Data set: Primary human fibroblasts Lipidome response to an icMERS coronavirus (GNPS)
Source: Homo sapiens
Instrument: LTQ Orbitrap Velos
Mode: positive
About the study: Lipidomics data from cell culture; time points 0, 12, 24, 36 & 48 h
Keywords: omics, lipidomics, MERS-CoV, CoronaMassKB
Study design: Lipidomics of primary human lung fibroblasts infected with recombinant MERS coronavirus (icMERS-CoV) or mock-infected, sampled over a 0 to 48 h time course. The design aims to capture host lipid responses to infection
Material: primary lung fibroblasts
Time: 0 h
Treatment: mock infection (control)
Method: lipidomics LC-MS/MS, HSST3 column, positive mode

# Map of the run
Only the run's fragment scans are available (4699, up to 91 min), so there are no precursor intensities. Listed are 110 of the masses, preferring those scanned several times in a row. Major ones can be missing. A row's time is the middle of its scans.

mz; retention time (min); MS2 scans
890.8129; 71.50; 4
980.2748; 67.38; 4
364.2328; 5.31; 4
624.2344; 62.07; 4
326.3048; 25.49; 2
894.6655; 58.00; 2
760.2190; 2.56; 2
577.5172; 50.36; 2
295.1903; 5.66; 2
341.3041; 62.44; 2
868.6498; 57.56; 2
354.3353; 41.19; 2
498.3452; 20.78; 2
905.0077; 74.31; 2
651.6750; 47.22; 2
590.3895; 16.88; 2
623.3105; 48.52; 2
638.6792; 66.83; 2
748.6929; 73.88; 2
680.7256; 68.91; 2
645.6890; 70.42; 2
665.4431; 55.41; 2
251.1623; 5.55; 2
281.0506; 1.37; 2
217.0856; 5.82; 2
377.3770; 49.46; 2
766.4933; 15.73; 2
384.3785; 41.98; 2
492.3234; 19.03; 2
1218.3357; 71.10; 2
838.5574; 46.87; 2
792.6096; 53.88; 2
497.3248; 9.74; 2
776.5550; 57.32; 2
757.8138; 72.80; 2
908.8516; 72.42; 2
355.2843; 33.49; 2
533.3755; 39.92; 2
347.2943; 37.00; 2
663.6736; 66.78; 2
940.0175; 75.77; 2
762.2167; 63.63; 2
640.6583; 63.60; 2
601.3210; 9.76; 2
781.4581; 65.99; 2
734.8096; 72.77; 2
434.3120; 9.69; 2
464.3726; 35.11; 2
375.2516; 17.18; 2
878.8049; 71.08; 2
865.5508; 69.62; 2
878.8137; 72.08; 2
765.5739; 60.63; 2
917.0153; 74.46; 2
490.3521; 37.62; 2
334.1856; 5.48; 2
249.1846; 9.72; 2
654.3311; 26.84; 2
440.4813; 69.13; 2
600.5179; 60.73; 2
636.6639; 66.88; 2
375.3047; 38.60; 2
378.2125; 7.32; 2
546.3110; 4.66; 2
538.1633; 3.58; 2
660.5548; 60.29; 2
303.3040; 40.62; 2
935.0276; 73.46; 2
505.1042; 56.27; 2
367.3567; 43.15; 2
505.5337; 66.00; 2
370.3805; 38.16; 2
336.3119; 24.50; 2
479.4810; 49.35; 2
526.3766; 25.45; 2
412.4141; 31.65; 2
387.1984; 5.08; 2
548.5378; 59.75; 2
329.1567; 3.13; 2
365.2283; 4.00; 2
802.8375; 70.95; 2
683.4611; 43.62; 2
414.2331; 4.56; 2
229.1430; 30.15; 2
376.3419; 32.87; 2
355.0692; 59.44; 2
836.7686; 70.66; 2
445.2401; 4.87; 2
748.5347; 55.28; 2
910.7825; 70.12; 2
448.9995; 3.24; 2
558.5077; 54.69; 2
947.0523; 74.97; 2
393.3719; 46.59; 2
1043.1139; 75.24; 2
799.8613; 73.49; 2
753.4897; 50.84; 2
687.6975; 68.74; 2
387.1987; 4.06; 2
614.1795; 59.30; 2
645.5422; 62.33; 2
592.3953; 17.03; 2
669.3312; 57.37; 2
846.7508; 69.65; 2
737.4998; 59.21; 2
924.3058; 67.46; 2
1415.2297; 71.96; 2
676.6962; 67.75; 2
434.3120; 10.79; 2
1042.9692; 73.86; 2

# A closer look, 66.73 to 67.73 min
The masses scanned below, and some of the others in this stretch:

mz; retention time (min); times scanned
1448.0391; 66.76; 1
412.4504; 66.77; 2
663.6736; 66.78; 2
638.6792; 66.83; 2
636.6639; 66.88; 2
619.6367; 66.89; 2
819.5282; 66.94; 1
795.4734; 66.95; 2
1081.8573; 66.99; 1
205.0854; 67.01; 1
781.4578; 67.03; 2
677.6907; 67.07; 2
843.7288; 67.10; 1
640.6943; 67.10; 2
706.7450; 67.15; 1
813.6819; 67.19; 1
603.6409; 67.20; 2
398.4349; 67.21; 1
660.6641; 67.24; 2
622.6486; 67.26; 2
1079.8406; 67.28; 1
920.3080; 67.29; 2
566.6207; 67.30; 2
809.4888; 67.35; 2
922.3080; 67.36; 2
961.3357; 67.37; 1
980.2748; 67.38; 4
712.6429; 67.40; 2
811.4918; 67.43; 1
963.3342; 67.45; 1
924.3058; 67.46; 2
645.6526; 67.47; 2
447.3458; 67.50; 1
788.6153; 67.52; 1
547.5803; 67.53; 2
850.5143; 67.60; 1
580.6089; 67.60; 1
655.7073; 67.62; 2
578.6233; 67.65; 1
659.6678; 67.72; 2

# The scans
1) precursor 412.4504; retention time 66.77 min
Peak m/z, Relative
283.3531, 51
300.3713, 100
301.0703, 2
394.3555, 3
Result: Ion formula C27H58NO+; adduct and structure open. A better scan would help confirm this. Much of the strong signal is not assigned to this ion.

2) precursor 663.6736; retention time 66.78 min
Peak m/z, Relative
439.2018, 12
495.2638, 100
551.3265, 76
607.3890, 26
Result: Ion formula probably C43H87N2O2+. This ion alone may not settle the call. Much of the strong signal is not assigned to this ion.

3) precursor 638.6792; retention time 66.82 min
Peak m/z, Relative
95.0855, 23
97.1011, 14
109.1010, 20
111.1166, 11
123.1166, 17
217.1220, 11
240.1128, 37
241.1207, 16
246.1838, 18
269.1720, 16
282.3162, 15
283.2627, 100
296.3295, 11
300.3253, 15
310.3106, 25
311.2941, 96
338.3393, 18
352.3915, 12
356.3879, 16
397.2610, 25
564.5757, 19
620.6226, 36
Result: Ion formula probably C42H88NO2+. A better scan would help confirm this. Confidence 0.67.
Annotated peaks: 95.0855 = C7H11+; 97.1011 = C7H13+; 109.1010 = C8H13+; 111.1166 = C8H15+; 123.1166 = C9H15+; 282.3162 = C19H40N+; 283.2627 = C18H35O2+; 296.3295 = C20H42N+; 300.3253 = C19H42NO+; 310.3106 = C20H40NO+; 311.2941 = C20H39O2+; 338.3393 = C22H44NO+; 352.3915 = C24H50N+; 356.3879 = C23H50NO+

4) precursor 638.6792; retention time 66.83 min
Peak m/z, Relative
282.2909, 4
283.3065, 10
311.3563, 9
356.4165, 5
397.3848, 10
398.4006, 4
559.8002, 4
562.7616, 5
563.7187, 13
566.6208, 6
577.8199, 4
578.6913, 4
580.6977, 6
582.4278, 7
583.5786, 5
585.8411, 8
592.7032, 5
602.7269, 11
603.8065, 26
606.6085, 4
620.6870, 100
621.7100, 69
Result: Ion formula probably C42H88NO2+.

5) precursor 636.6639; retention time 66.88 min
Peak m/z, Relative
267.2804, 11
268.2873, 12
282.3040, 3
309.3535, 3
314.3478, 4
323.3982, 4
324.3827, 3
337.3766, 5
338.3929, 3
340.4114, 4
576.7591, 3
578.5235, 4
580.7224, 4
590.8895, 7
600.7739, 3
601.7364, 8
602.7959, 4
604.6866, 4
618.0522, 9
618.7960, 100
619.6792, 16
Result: Ion formula C42H86NO2+; adduct and structure open. A better scan would help confirm this.

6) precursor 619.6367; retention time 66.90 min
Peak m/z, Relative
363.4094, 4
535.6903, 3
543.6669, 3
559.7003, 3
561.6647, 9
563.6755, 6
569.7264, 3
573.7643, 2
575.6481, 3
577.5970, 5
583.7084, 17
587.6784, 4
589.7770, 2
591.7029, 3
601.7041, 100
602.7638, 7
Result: Ion formula C42H83O2+; adduct and structure open. A better scan would help confirm this.

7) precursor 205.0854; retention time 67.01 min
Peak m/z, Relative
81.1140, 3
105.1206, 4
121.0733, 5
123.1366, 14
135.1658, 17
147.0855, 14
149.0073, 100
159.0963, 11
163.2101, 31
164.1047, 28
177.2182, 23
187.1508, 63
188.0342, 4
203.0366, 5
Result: Ion formula probably C12H13O3+. A better scan would help confirm this. Much of the strong signal is not assigned to this ion.

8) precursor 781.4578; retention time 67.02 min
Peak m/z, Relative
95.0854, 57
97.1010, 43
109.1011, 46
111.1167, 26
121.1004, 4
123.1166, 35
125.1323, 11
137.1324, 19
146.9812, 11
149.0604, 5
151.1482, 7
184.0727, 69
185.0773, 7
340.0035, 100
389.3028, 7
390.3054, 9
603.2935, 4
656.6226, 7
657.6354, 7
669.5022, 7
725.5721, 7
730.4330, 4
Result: Small ions: 151.1482 C11H19+, 137.1324 C10H17+, 125.1323 C9H17+, 123.1166 C9H15+, 111.1167 C8H15+, 109.1011 C8H13+, 97.1010 C7H13+, 95.0854 C7H11+.

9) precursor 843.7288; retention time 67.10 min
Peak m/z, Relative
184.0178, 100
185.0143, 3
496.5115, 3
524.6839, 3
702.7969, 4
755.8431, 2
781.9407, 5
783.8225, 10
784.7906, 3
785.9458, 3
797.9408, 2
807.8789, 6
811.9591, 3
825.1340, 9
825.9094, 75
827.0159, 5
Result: Ion formula probably C49H100N2O6P+. A better scan would help confirm this.

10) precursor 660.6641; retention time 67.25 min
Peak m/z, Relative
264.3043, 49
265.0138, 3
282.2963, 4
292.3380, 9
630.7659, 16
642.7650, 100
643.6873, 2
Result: Ion formula C44H86NO2+; adduct and structure open. A better scan would help confirm this. Much of the strong signal is not assigned to this ion.

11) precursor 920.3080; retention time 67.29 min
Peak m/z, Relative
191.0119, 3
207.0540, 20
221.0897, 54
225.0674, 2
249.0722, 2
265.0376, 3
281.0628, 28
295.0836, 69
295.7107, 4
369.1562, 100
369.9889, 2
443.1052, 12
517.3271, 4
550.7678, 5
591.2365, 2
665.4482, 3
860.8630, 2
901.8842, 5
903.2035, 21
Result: Likely siloxane background ion. A better scan would help confirm this. Confidence 0.93.

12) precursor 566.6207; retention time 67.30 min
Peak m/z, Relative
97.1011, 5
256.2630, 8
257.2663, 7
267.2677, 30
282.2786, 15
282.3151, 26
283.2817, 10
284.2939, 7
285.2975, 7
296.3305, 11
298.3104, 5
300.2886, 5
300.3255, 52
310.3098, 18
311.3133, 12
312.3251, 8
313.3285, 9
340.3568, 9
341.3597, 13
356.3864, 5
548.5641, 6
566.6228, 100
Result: Ranked ion formulas (unconfirmed): C38H80NO+ 0.22. Small ions: 97.1011 C7H13+.

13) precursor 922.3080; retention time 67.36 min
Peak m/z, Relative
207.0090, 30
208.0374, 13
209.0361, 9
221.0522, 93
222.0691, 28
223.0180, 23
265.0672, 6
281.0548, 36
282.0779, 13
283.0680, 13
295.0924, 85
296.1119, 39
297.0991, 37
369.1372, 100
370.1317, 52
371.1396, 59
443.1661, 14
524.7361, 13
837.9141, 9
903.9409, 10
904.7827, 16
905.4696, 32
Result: Likely siloxane background ion. A better scan would help confirm this. Confidence 0.93.

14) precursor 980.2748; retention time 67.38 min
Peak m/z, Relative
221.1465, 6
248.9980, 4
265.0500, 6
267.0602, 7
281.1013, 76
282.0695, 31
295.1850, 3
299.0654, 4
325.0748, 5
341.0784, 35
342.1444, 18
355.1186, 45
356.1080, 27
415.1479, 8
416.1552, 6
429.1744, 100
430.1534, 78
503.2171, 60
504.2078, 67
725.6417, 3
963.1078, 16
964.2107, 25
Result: Likely siloxane background ion. A better scan would help confirm this. Confidence 0.93.

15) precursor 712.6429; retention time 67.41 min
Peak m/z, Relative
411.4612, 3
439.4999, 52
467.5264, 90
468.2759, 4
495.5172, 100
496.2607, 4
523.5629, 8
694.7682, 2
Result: Ion formula C43H86NO6+; adduct and structure open. A better scan would help confirm this.

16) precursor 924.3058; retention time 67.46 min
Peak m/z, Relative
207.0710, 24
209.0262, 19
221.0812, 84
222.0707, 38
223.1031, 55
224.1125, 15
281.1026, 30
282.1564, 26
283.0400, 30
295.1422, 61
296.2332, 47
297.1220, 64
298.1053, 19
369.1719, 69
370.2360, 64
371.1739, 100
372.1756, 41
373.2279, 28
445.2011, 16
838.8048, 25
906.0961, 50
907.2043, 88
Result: Likely siloxane background ion. A better scan would help confirm this. Confidence 0.93.

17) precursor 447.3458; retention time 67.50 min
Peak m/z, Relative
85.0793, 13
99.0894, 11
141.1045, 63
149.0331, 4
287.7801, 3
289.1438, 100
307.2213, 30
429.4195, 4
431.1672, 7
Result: Ion formula probably C28H47O4+. A better scan would help confirm this. Much of the strong signal is not assigned to this ion.

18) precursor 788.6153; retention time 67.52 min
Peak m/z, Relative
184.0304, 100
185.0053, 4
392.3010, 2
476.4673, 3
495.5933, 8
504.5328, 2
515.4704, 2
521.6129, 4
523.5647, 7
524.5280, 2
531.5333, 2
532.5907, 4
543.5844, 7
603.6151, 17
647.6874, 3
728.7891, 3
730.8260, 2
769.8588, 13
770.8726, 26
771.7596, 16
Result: Tentatively the lipid PC 36:1 (C44H86NO8P, [M+H]+). Confidence 0.58.
Annotated peaks: 543.5844 = C39H75+

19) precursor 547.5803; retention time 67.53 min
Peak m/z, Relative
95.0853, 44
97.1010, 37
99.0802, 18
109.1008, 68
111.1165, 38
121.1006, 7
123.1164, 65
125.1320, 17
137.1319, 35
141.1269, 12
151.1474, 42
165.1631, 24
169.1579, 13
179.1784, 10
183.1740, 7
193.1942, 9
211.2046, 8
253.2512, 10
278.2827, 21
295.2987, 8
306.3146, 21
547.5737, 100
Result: Ranked ion formulas (unconfirmed): C38H75O+ 0.69. If right, neutral C38H74O, [M+H]+. If C38H75O+: peaks explained: 295.2987 C20H39O+, 253.2512 C17H33O+, 211.2046 C14H27O+, 193.1942 C14H25+, 183.1740 C12H23O+, 179.1784 C13H23+, 169.1579 C11H21O+, 165.1631 C12H21+, 151.1474 C11H19+, 141.1269 C9H17O+, 137.1319 C10H17+, 125.1320 C9H17+, 123.1164 C9H15+, 121.1006 C9H13+, 111.1165 C8H15+, 109.1008 C8H13+, 99.0802 C6H11O+, 97.1010 C7H13+, 95.0853 C7H11+.

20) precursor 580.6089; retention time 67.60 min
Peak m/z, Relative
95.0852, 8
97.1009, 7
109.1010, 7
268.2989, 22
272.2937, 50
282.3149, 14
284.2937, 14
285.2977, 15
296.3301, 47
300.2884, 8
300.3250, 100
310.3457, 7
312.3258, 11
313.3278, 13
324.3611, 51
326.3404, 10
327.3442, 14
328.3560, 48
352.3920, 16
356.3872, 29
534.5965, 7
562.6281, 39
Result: Likely inorganic or metal-containing ion. A better scan would help confirm this. Confidence 0.78.

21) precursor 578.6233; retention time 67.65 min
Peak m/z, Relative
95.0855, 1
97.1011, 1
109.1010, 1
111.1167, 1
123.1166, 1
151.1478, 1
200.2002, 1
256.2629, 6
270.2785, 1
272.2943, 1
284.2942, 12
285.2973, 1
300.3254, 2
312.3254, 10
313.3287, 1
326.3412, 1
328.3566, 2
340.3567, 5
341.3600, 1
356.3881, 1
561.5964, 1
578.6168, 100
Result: Ranked ion formulas (unconfirmed): C39H80NO+ 0.66. If C39H80NO+: peaks explained: 561.5964 C39H77O+, 356.3881 C23H50NO+, 340.3567 C22H46NO+, 328.3566 C21H46NO+, 326.3412 C21H44NO+, 312.3254 C20H42NO+, 300.3254 C19H42NO+, 284.2942 C18H38NO+, 272.2943 C17H38NO+, 270.2785 C17H36NO+, 256.2629 C16H34NO+, 200.2002 C12H26NO+, 151.1478 C11H19+, 123.1166 C9H15+, 111.1167 C8H15+, 109.1010 C8H13+, 97.1011 C7H13+, 95.0855 C7H11+.

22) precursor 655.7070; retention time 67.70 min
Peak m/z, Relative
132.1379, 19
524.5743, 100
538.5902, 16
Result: Likely inorganic or metal-containing ion. Confidence 0.80.

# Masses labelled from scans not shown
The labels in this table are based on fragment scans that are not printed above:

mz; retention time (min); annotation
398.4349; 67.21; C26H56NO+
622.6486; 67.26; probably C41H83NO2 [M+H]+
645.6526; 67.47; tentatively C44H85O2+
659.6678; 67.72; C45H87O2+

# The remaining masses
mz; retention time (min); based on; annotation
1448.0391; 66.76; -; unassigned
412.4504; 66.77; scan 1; probably C27H58NO+ (the spectrum may be mixed)
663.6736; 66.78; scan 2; tentatively C43H87N2O2+ (the spectrum may be mixed)
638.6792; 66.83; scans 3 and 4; tentatively C42H88NO2+
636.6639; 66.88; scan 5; probably C42H86NO2+
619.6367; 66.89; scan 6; probably C42H83O2+
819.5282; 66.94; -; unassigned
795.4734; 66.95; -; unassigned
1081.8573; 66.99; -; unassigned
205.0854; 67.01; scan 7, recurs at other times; tentatively C12H13O3+ (the spectrum may be mixed) (perhaps background, or a peak's tail)
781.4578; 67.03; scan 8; unassigned
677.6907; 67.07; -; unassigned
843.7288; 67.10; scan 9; tentatively C49H100N2O6P+
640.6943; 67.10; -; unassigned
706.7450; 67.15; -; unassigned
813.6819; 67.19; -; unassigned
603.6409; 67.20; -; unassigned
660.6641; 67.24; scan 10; probably C44H86NO2+ (the spectrum may be mixed)
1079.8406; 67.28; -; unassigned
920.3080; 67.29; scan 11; probably a siloxane background ion
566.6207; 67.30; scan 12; unassigned
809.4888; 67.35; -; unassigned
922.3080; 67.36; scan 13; probably a siloxane background ion
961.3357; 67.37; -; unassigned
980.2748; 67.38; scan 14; probably a siloxane background ion
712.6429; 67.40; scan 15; probably C43H86NO6+
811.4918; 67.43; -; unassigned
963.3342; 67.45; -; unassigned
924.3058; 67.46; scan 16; probably a siloxane background ion
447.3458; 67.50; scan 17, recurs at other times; tentatively C28H47O4+ (the spectrum may be mixed) (perhaps background, or a peak's tail)
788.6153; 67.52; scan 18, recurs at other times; tentatively PC 36:1, C44H86NO8P [M+H]+ (perhaps background, or a peak's tail)
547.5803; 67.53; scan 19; unassigned
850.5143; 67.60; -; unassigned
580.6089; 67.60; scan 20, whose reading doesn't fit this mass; unassigned
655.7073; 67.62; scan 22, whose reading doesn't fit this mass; unassigned
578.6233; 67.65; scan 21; unassigned